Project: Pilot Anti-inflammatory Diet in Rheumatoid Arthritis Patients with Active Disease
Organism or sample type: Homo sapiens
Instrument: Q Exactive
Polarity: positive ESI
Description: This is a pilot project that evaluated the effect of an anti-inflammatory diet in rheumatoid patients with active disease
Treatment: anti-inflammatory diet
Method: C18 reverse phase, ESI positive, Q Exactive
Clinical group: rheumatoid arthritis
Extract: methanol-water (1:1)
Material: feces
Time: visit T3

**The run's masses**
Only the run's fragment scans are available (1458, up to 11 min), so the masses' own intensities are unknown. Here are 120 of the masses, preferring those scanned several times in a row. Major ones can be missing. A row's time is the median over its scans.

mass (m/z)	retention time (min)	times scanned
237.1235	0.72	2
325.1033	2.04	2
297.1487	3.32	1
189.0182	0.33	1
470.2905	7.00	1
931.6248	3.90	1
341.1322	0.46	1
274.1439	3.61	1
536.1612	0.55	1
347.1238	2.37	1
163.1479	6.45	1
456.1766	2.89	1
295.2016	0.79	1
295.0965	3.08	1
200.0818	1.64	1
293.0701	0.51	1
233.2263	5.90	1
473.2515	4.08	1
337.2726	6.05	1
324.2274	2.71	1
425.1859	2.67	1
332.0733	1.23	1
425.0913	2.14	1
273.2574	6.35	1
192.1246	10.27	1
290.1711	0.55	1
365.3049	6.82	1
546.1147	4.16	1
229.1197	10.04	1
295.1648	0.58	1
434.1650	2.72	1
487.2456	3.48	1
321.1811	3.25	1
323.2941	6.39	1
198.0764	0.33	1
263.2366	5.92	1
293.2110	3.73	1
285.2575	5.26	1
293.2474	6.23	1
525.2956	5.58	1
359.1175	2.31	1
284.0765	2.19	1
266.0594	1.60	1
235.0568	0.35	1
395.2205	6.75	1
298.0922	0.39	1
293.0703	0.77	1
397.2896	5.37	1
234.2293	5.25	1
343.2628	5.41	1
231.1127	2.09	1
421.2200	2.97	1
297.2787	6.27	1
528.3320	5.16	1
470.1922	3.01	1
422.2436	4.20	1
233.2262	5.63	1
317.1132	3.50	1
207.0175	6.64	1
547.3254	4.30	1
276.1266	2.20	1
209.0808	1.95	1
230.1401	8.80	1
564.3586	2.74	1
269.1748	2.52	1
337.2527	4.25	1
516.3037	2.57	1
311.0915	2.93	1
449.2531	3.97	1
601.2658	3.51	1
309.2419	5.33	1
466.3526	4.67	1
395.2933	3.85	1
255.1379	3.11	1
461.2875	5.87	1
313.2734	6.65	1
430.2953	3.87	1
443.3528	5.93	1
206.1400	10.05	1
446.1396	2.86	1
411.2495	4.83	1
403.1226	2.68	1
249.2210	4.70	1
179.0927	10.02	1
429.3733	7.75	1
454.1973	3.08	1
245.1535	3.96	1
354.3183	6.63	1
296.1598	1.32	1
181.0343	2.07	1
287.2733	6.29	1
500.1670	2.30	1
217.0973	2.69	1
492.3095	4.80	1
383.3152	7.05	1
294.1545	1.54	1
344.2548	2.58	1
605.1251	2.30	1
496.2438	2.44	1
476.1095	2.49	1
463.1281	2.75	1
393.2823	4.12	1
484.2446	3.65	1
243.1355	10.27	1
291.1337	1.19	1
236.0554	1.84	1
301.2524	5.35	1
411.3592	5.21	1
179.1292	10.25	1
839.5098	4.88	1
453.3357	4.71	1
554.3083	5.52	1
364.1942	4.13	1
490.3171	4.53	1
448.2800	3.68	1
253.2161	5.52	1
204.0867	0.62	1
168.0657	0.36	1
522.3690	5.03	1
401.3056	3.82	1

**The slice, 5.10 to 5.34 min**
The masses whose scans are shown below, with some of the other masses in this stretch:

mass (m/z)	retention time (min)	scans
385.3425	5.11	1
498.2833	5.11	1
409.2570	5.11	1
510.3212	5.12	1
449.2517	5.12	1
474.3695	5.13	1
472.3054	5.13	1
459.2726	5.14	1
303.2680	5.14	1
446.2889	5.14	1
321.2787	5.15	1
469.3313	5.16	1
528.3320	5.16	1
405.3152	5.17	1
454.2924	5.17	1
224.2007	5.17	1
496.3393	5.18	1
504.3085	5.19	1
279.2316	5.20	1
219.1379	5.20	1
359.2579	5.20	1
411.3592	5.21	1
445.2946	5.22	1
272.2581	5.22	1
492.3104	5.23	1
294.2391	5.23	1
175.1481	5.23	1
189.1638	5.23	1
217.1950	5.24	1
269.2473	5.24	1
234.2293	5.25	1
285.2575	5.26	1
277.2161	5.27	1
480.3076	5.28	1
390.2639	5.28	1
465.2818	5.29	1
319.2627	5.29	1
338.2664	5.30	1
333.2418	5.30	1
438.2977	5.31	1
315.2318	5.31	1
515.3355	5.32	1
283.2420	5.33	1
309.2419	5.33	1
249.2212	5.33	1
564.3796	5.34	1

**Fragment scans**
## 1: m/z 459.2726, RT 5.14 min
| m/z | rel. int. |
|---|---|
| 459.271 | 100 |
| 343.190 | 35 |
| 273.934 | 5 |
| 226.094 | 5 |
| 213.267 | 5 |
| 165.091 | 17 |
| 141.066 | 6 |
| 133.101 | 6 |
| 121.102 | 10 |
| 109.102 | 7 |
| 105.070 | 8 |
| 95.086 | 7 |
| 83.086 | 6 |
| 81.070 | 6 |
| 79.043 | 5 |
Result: Low-mass fragments fit 141.066 C6H9N2O2+, 133.101 C10H13+, 121.102 C9H13+, 109.102 C8H13+, 105.070 C8H9+, 95.086 C7H11+, 81.070 C6H9+.

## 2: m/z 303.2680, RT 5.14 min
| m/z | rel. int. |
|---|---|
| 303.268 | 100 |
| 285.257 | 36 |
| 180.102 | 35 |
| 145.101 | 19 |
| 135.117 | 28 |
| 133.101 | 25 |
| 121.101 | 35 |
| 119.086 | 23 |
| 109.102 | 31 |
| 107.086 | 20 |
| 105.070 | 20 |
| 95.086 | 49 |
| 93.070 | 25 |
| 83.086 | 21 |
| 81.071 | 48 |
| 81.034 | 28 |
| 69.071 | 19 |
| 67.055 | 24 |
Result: The ion is C21H35O+. Estimated probability 1.00.
Ranked candidates for C21H34O [M+H]+:
- 2-[(8Z,11Z)-heptadeca-8,11-dienyl]furan, CCCCCC=CCC=CCCCCCCCc1ccco1 11%
- something else 89%
Peaks:
- m/z 303.268 precursor
- m/z 285.257 C21H33+
- m/z 145.101 C11H13+
- m/z 135.117 C10H15+
- m/z 133.101 C10H13+
- m/z 121.101 C9H13+
- m/z 119.086 C9H11+
- m/z 109.102 C8H13+
- m/z 107.086 C8H11+
- m/z 105.070 C8H9+
- m/z 95.086 C7H11+
- m/z 93.070 C7H9+
- m/z 83.086 C6H11+
- m/z 81.071 C6H9+
- m/z 81.034 C5H5O+
- m/z 69.071 C5H9+
- m/z 67.055 C5H7+

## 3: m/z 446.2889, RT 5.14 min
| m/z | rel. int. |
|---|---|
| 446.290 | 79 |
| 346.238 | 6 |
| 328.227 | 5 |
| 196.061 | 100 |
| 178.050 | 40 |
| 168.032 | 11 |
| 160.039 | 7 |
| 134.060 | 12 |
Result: Ion formula probably C26H40NO5+. Estimated probability 0.60.
Peaks:
- m/z 446.290 precursor
- m/z 346.238 C21H32NO3+
- m/z 328.227 C21H30NO2+
- m/z 196.061 C9H10NO4+
- m/z 178.050 C9H8NO3+
- m/z 160.039 C9H6NO2+
- m/z 134.060 C8H8NO+

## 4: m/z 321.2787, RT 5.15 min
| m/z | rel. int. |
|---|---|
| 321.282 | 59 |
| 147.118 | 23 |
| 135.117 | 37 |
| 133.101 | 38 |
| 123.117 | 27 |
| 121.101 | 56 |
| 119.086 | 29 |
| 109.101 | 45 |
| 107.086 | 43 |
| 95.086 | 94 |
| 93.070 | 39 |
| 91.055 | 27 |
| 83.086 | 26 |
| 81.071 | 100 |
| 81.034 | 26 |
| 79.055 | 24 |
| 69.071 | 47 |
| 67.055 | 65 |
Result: Low-mass fragments fit 147.118 C11H15+, 135.117 C10H15+, 133.101 C10H13+, 123.117 C9H15+, 121.101 C9H13+, 119.086 C9H11+, 109.101 C8H13+, 107.086 C8H11+, 95.086 C7H11+, 93.070 C7H9+, 91.055 C7H7+, 83.086 C6H11+, 81.071 C6H9+, 81.034 C5H5O+, 79.055 C6H7+, 69.071 C5H9+. Commonly read as 91.055 (benzyl or tropylium), though other structures fit.

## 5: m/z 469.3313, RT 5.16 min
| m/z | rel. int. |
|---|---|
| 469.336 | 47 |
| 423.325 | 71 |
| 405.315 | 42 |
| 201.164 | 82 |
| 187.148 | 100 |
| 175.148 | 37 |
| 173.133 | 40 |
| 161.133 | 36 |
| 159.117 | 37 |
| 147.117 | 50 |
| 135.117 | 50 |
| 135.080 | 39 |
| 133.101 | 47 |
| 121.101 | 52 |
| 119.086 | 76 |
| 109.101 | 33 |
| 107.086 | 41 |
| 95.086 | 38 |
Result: The ion is C30H45O4+. Estimated probability 1.00. Class: Prenol lipids.
Peaks:
- m/z 469.336 precursor
- m/z 423.325 C29H43O2+
- m/z 405.315 C29H41O+
- m/z 201.164 C15H21+
- m/z 187.148 C14H19+
- m/z 175.148 C13H19+
- m/z 173.133 C13H17+
- m/z 161.133 C12H17+
- m/z 159.117 C12H15+
- m/z 147.117 C11H15+
- m/z 135.117 C10H15+
- m/z 135.080 C9H11O+
- m/z 133.101 C10H13+
- m/z 121.101 C9H13+
- m/z 119.086 C9H11+
- m/z 109.101 C8H13+
- m/z 107.086 C8H11+
- m/z 95.086 C7H11+

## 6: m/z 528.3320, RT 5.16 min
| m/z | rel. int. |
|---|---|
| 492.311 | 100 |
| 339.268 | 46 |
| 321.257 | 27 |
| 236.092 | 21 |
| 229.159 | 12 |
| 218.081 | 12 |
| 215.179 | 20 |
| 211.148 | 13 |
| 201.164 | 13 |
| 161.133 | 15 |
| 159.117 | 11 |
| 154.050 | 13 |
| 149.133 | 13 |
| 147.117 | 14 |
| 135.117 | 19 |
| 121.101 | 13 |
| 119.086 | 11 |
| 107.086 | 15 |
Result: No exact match. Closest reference: Ldopa-hdca, CC(CCC(=O)NC(Cc1ccc(O)c(O)c1)C(=O)O)C1CCC2C3CC(O)C4CC(O)CCC4(C)C3CCC12C ([M+H]+ 572.3582), shifted by -44.0262 (-C2H4O). Formula C31H45NO6, [M+H]+. Treat the relationship as a lead only.
Peaks:
- m/z 492.311 C31H42NO4+
- m/z 339.268 C24H35O+
- m/z 321.257 C24H33+
- m/z 236.092 C12H14NO4+
- m/z 229.159 C16H21O+
- m/z 215.179 C16H23+
- m/z 211.148 C16H19+
- m/z 201.164 C15H21+
- m/z 161.133 C12H17+
- m/z 159.117 C12H15+
- m/z 154.050 C7H8NO3+
- m/z 149.133 C11H17+
- m/z 147.117 C11H15+
- m/z 135.117 C10H15+
- m/z 121.101 C9H13+
- m/z 119.086 C9H11+
- m/z 107.086 C8H11+

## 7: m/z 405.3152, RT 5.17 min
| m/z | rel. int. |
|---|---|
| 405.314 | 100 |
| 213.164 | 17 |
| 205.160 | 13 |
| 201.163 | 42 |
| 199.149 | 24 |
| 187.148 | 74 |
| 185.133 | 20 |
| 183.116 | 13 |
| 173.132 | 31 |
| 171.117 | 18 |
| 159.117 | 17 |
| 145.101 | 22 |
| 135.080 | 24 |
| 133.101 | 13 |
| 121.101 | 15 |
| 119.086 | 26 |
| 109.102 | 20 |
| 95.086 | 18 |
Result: The ion is C29H41O+. Estimated probability 0.93.
Peaks:
- m/z 405.314 precursor
- m/z 213.164 C16H21+
- m/z 205.160 C14H21O+
- m/z 201.163 C15H21+
- m/z 199.149 C15H19+
- m/z 187.148 C14H19+
- m/z 185.133 C14H17+
- m/z 183.116 C14H15+
- m/z 173.132 C13H17+
- m/z 171.117 C13H15+
- m/z 159.117 C12H15+
- m/z 145.101 C11H13+
- m/z 135.080 C9H11O+
- m/z 133.101 C10H13+
- m/z 121.101 C9H13+
- m/z 119.086 C9H11+
- m/z 109.102 C8H13+
- m/z 95.086 C7H11+

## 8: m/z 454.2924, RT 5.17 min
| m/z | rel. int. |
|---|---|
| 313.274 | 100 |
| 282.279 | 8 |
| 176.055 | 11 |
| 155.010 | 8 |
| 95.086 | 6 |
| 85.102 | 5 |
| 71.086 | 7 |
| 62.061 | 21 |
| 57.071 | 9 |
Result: lysophosphatidylethanolamine; LPE 16:0; C21H44NO7P; [M+H]+. Branching and the place of the chain on the backbone are not determined.
Peaks:
- m/z 313.274 C19H37O3+
- m/z 282.279 C18H36NO+
- m/z 155.010 C3H8O5P+
- m/z 95.086 C7H11+
- m/z 85.102 C6H13+
- m/z 71.086 C5H11+
- m/z 62.061 C2H8NO+
- m/z 57.071 C4H9+

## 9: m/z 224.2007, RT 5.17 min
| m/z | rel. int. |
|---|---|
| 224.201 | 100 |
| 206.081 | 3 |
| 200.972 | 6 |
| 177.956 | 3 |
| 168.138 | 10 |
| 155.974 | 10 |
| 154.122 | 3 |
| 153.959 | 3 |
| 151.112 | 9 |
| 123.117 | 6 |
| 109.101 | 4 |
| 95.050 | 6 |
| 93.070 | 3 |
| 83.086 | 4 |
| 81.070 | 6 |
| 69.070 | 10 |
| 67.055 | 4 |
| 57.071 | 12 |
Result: Likely the lipid FA 10:2 amide of isobutylamine (C14H25NO, [M+H]+). Estimated probability 0.75.
Peaks:
- m/z 224.201 precursor
- m/z 168.138 C10H18NO+
- m/z 154.122 C9H16NO+
- m/z 151.112 C10H15O+
- m/z 123.117 C9H15+
- m/z 109.101 C8H13+
- m/z 95.050 C6H7O+
- m/z 93.070 C7H9+
- m/z 83.086 C6H11+
- m/z 81.070 C6H9+
- m/z 69.070 C5H9+
- m/z 67.055 C5H7+
- m/z 57.071 C4H9+

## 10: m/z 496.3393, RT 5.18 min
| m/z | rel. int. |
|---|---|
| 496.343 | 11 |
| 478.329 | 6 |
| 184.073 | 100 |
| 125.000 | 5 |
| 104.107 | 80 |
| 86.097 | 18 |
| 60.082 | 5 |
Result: Fragments are those of a lysophosphatidylcholine. Mass fits LPC 16:0, C24H50NO7P, as [M+H]+. Branching and the place of the chain on the backbone are not determined.
Peaks:
- m/z 496.343 precursor
- m/z 478.329 C24H49NO6P+
- m/z 184.073 C5H15NO4P+
- m/z 125.000 C2H6O4P+
- m/z 104.107 C5H14NO+
- m/z 86.097 C5H12N+
- m/z 60.082 C3H10N+

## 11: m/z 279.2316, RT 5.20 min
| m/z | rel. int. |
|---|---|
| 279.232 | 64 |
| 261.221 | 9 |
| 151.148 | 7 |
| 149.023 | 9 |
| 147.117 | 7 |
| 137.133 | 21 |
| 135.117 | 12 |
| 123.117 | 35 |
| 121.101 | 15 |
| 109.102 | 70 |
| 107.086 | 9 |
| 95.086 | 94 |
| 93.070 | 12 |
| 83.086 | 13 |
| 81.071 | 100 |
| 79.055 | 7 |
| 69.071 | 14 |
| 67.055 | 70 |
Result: The ion is C18H31O2+. Estimated probability 1.00. Class: Fatty Acyls.
Peaks:
- m/z 279.232 precursor
- m/z 261.221 C18H29O+
- m/z 151.148 C11H19+
- m/z 147.117 C11H15+
- m/z 137.133 C10H17+
- m/z 135.117 C10H15+
- m/z 123.117 C9H15+
- m/z 121.101 C9H13+
- m/z 109.102 C8H13+
- m/z 107.086 C8H11+
- m/z 95.086 C7H11+
- m/z 93.070 C7H9+
- m/z 83.086 C6H11+
- m/z 81.071 C6H9+
- m/z 79.055 C6H7+
- m/z 69.071 C5H9+
- m/z 67.055 C5H7+

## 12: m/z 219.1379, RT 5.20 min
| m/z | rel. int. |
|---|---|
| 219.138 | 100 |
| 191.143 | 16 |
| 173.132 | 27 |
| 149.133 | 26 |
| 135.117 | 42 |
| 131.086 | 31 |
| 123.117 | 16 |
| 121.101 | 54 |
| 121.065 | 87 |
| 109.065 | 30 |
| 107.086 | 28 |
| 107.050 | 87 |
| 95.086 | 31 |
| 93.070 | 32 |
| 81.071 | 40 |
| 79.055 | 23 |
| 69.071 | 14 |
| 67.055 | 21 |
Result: The ion is C14H19O2+. Estimated probability 1.00.
Peaks:
- m/z 219.138 precursor
- m/z 191.143 C13H19O+
- m/z 173.132 C13H17+
- m/z 149.133 C11H17+
- m/z 135.117 C10H15+
- m/z 131.086 C10H11+
- m/z 123.117 C9H15+
- m/z 121.101 C9H13+
- m/z 121.065 C8H9O+
- m/z 109.065 C7H9O+
- m/z 107.086 C8H11+
- m/z 107.050 C7H7O+
- m/z 95.086 C7H11+
- m/z 93.070 C7H9+
- m/z 81.071 C6H9+
- m/z 79.055 C6H7+
- m/z 69.071 C5H9+
- m/z 67.055 C5H7+

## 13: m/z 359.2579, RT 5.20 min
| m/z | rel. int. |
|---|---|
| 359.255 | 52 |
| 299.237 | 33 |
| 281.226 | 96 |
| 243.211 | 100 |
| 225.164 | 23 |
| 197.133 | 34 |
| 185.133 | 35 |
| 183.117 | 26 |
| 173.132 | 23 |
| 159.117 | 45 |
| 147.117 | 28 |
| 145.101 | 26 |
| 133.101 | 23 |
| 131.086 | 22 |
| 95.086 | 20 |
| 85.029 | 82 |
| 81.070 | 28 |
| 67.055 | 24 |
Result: Formula only (level 4): C23H34O3, [M+H]+.
Peaks:
- m/z 359.255 precursor
- m/z 299.237 C21H31O+
- m/z 281.226 C21H29+
- m/z 243.211 C18H27+
- m/z 225.164 C17H21+
- m/z 197.133 C15H17+
- m/z 185.133 C14H17+
- m/z 183.117 C14H15+
- m/z 173.132 C13H17+
- m/z 159.117 C12H15+
- m/z 147.117 C11H15+
- m/z 145.101 C11H13+
- m/z 133.101 C10H13+
- m/z 131.086 C10H11+
- m/z 95.086 C7H11+
- m/z 85.029 C4H5O2+
- m/z 81.070 C6H9+
- m/z 67.055 C5H7+

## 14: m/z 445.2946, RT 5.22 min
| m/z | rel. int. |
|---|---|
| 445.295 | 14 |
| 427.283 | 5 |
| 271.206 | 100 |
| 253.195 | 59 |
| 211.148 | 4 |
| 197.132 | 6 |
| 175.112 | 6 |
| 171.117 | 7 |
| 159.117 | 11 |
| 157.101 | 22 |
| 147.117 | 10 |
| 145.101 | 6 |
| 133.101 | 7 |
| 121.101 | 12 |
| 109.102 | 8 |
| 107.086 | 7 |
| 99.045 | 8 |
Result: The ion is C27H41O5+. Estimated probability 1.00. Class: Steroids and steroid derivatives.
Peaks:
- m/z 445.295 precursor
- m/z 271.206 C19H27O+
- m/z 253.195 C19H25+
- m/z 211.148 C16H19+
- m/z 197.132 C15H17+
- m/z 175.112 C12H15O+
- m/z 171.117 C13H15+
- m/z 159.117 C12H15+
- m/z 157.101 C12H13+
- m/z 147.117 C11H15+
- m/z 145.101 C11H13+
- m/z 133.101 C10H13+
- m/z 121.101 C9H13+
- m/z 109.102 C8H13+
- m/z 107.086 C8H11+
- m/z 99.045 C5H7O2+

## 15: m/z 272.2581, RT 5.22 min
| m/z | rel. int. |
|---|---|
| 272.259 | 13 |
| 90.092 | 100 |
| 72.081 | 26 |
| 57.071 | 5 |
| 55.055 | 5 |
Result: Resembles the [M+H]+ spectrum of Lauric isopropanolamide (CCCCCCCCCCCC(=O)NCC(C)O, m/z 258.2428); the precursor differs by +CH2. Ion C16H34NO2+, neutral C16H33NO2. Suggests one more CH2 (methylated form or homolog). Treat the relationship as a lead only.
Peaks:
- m/z 272.259 precursor
- m/z 90.092 C4H12NO+
- m/z 72.081 C4H10N+
- m/z 57.071 C4H9+

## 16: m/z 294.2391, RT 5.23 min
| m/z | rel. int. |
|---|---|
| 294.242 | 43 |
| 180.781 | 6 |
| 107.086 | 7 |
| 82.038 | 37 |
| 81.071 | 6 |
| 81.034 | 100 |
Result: Comes out with scan 15, and together they fit one molecule, C16H33NO2, as [M+H]+ there and [M+Na]+ here. The ion is then C16H33NNaO2+.
Peaks:
- m/z 294.242 precursor
- m/z 107.086 C8H11+
- m/z 81.071 C6H9+
- m/z 81.034 C5H5O+

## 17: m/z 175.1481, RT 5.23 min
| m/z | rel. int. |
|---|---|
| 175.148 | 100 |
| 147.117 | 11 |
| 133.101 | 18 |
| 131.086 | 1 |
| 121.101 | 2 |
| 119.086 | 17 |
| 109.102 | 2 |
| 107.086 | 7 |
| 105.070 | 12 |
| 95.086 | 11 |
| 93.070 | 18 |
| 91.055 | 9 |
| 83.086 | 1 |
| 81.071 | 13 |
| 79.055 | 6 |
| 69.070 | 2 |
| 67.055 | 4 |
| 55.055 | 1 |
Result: The ion is C13H19+. Estimated probability 1.00.
Peaks:
- m/z 175.148 precursor
- m/z 147.117 C11H15+
- m/z 133.101 C10H13+
- m/z 131.086 C10H11+
- m/z 121.101 C9H13+
- m/z 119.086 C9H11+
- m/z 109.102 C8H13+
- m/z 107.086 C8H11+
- m/z 105.070 C8H9+
- m/z 95.086 C7H11+
- m/z 93.070 C7H9+
- m/z 91.055 C7H7+
- m/z 83.086 C6H11+
- m/z 81.071 C6H9+
- m/z 79.055 C6H7+
- m/z 69.070 C5H9+
- m/z 67.055 C5H7+
- m/z 55.055 C4H7+

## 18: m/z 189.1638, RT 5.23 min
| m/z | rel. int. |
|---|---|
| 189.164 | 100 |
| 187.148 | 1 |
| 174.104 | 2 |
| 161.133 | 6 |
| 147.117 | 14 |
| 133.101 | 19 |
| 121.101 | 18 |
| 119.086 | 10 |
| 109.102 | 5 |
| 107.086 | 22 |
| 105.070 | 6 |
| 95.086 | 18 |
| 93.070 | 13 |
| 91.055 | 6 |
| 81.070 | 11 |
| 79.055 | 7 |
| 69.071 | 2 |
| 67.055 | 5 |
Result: The ion is C14H21+. Estimated probability 1.00.
Peaks:
- m/z 189.164 precursor
- m/z 161.133 C12H17+
- m/z 147.117 C11H15+
- m/z 133.101 C10H13+
- m/z 121.101 C9H13+
- m/z 119.086 C9H11+
- m/z 109.102 C8H13+
- m/z 107.086 C8H11+
- m/z 105.070 C8H9+
- m/z 95.086 C7H11+
- m/z 93.070 C7H9+
- m/z 91.055 C7H7+
- m/z 81.070 C6H9+
- m/z 79.055 C6H7+
- m/z 69.071 C5H9+
- m/z 67.055 C5H7+

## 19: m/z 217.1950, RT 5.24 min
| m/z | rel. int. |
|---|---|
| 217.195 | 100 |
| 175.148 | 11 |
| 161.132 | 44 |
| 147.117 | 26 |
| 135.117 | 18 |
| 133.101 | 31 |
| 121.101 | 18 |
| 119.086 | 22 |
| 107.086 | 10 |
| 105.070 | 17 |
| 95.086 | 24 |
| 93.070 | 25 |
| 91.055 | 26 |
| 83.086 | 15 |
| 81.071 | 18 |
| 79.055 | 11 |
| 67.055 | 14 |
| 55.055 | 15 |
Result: The ion is C16H25+. Estimated probability 0.99.
Peaks:
- m/z 217.195 precursor
- m/z 175.148 C13H19+
- m/z 161.132 C12H17+
- m/z 147.117 C11H15+
- m/z 135.117 C10H15+
- m/z 133.101 C10H13+
- m/z 121.101 C9H13+
- m/z 119.086 C9H11+
- m/z 107.086 C8H11+
- m/z 105.070 C8H9+
- m/z 95.086 C7H11+
- m/z 93.070 C7H9+
- m/z 91.055 C7H7+
- m/z 83.086 C6H11+
- m/z 81.071 C6H9+
- m/z 79.055 C6H7+
- m/z 67.055 C5H7+
- m/z 55.055 C4H7+

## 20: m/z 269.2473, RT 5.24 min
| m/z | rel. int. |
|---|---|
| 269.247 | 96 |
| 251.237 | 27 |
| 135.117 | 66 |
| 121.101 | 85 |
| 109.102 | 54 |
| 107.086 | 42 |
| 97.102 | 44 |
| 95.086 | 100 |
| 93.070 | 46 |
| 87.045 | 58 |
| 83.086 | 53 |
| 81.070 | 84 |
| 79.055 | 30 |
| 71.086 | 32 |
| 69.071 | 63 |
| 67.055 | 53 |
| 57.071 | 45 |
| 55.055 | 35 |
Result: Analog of FA 16:1; mass difference +14.0157, +CH2. Formula C17H32O2, [M+H]+. Suggests one more CH2 (methylated form or homolog). The link is tentative.
Peaks:
- m/z 269.247 precursor
- m/z 251.237 C17H31O+
- m/z 135.117 C10H15+
- m/z 121.101 C9H13+
- m/z 109.102 C8H13+
- m/z 107.086 C8H11+
- m/z 97.102 C7H13+
- m/z 95.086 C7H11+
- m/z 93.070 C7H9+
- m/z 83.086 C6H11+
- m/z 81.070 C6H9+
- m/z 79.055 C6H7+
- m/z 71.086 C5H11+
- m/z 69.071 C5H9+
- m/z 67.055 C5H7+
- m/z 57.071 C4H9+
- m/z 55.055 C4H7+

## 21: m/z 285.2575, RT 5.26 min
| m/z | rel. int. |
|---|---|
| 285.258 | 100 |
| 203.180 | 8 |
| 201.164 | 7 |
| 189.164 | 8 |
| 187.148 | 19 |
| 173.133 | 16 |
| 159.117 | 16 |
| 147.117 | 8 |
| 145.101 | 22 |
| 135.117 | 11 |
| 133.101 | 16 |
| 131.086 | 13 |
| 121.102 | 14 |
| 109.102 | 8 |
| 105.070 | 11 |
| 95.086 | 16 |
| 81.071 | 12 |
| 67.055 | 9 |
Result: The ion is C21H33+. Estimated probability 1.00.
Peaks:
- m/z 285.258 precursor
- m/z 203.180 C15H23+
- m/z 201.164 C15H21+
- m/z 189.164 C14H21+
- m/z 187.148 C14H19+
- m/z 173.133 C13H17+
- m/z 159.117 C12H15+
- m/z 147.117 C11H15+
- m/z 145.101 C11H13+
- m/z 135.117 C10H15+
- m/z 133.101 C10H13+
- m/z 131.086 C10H11+
- m/z 121.102 C9H13+
- m/z 109.102 C8H13+
- m/z 105.070 C8H9+
- m/z 95.086 C7H11+
- m/z 81.071 C6H9+
- m/z 67.055 C5H7+

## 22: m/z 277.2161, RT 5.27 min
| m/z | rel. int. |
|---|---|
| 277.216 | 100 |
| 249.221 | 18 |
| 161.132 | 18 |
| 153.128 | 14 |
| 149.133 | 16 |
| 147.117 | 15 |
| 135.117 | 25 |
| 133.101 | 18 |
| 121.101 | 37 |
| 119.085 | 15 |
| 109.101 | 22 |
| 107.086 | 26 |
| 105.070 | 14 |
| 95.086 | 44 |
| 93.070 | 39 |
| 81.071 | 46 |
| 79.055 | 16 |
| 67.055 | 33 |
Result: The ion is C18H29O2+. Estimated probability 1.00.
Peaks:
- m/z 277.216 precursor
- m/z 249.221 C17H29O+
- m/z 161.132 C12H17+
- m/z 153.128 C10H17O+
- m/z 149.133 C11H17+
- m/z 147.117 C11H15+
- m/z 135.117 C10H15+
- m/z 133.101 C10H13+
- m/z 121.101 C9H13+
- m/z 119.085 C9H11+
- m/z 109.101 C8H13+
- m/z 107.086 C8H11+
- m/z 105.070 C8H9+
- m/z 95.086 C7H11+
- m/z 93.070 C7H9+
- m/z 81.071 C6H9+
- m/z 79.055 C6H7+
- m/z 67.055 C5H7+

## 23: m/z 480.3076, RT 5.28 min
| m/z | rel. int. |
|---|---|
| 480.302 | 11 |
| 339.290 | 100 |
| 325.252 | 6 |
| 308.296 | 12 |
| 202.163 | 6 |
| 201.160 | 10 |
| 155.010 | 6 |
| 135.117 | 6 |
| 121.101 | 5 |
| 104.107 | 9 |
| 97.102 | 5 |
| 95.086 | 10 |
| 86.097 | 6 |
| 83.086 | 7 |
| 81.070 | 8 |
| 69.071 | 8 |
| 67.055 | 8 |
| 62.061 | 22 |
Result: lysophosphatidylethanolamine; LPE 18:1; C23H46NO7P; [M+H]+. The chain is known only by its carbons and double bonds.
Peaks:
- m/z 339.290 C21H39O3+
- m/z 308.296 C20H38NO+
- m/z 155.010 C3H8O5P+
- m/z 135.117 C10H15+
- m/z 121.101 C9H13+
- m/z 97.102 C7H13+
- m/z 95.086 C7H11+
- m/z 83.086 C6H11+
- m/z 81.070 C6H9+
- m/z 69.071 C5H9+
- m/z 67.055 C5H7+
- m/z 62.061 C2H8NO+

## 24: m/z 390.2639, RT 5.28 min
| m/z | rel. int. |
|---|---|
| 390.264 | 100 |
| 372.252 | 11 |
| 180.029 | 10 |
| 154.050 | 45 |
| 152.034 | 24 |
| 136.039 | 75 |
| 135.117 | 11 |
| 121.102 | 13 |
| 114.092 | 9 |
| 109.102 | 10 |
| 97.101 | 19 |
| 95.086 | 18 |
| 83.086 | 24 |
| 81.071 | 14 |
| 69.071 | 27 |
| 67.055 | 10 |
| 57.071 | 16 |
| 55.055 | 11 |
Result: Ion C23H36NO4+, likely [M+H]+ of C23H35NO4; structure open. Estimated probability 0.91. Class: Benzene and substituted derivatives.
Peaks:
- m/z 390.264 precursor
- m/z 180.029 C8H6NO4+
- m/z 154.050 C7H8NO3+
- m/z 152.034 C7H6NO3+
- m/z 136.039 C7H6NO2+
- m/z 135.117 C10H15+
- m/z 121.102 C9H13+
- m/z 114.092 C6H12NO+
- m/z 109.102 C8H13+
- m/z 97.101 C7H13+
- m/z 95.086 C7H11+
- m/z 83.086 C6H11+
- m/z 81.071 C6H9+
- m/z 69.071 C5H9+
- m/z 67.055 C5H7+
- m/z 57.071 C4H9+
- m/z 55.055 C4H7+

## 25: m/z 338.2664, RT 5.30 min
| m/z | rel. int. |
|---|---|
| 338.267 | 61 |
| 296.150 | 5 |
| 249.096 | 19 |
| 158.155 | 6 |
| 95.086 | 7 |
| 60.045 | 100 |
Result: Ion formula probably C18H37NNaO3+. Another ion of the same compound would help confirm this. Estimated probability 0.76.
Peaks:
- m/z 338.267 precursor
- m/z 158.155 C9H20NO+
- m/z 95.086 C7H11+
- m/z 60.045 C2H6NO+

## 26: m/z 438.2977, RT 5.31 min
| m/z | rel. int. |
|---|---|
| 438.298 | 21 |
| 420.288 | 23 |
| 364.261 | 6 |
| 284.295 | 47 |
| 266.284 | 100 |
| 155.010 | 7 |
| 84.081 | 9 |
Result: Lipid LPE O-16:1 (C21H44NO6P, [M+H]+), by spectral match. Belongs to ether lysophosphatidylethanolamine.
Peaks:
- m/z 438.298 precursor
- m/z 420.288 C21H43NO5P+
- m/z 364.261 C18H39NO4P+
- m/z 284.295 C18H38NO+
- m/z 266.284 C18H36N+
- m/z 155.010 C3H8O5P+
- m/z 84.081 C5H10N+

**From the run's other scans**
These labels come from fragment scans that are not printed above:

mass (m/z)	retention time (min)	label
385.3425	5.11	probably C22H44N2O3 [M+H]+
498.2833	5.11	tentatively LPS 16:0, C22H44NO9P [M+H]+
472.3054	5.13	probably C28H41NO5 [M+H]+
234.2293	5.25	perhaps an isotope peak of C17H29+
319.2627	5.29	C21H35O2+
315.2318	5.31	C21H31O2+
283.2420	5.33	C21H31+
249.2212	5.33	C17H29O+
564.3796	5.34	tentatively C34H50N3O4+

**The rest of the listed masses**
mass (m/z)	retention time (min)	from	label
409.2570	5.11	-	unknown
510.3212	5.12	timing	probably [M+H-H2O]+ of the molecule that gives 528.3320 (C31H45NO6)
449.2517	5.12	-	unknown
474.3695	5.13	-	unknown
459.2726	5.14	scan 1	unknown
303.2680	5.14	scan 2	C21H35O+
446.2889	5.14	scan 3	tentatively C26H40NO5+
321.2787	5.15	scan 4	unknown
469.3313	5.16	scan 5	C30H45O4+
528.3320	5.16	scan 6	probably C31H45NO6 [M+H]+
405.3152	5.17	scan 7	C29H41O+
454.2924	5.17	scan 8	LPE 16:0, C21H44NO7P [M+H]+
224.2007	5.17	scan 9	likely FA 10:2 amide of isobutylamine, C14H25NO [M+H]+
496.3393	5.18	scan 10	LPC 16:0, C24H50NO7P [M+H]+
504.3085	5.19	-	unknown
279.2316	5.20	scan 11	C18H31O2+
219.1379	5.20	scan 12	C14H19O2+
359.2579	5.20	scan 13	probably C23H34O3 [M+H]+
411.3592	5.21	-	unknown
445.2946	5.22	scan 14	C27H41O5+
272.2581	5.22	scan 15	probably C16H33NO2 [M+H]+
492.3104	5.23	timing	probably [M+H-2H2O]+ of the molecule that gives 528.3320 (C31H45NO6)
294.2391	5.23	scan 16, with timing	probably [M+Na]+ of the molecule that gives 272.2581 (C16H33NO2)
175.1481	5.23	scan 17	C13H19+
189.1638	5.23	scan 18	C14H21+
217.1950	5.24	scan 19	C16H25+
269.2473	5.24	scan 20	probably C17H32O2 [M+H]+
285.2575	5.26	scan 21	C21H33+
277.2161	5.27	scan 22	C18H29O2+
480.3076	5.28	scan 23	LPE 18:1, C23H46NO7P [M+H]+
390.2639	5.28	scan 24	probably C23H35NO4 [M+H]+
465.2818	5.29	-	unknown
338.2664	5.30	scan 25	tentatively C18H37NNaO3+
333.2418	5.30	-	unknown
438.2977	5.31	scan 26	putatively LPE O-16:1, C21H44NO6P [M+H]+
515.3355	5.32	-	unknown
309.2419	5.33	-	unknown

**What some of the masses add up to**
- At 5.16 min, 3 masses probably come from one molecule, C31H45NO6: 528.3320 [M+H]+, 510.3212 [M+H-H2O]+ and 492.3104 [M+H-2H2O]+.
- At 5.22 min, 2 masses probably come from one molecule, C16H33NO2: 272.2581 [M+H]+ and 294.2391 [M+Na]+.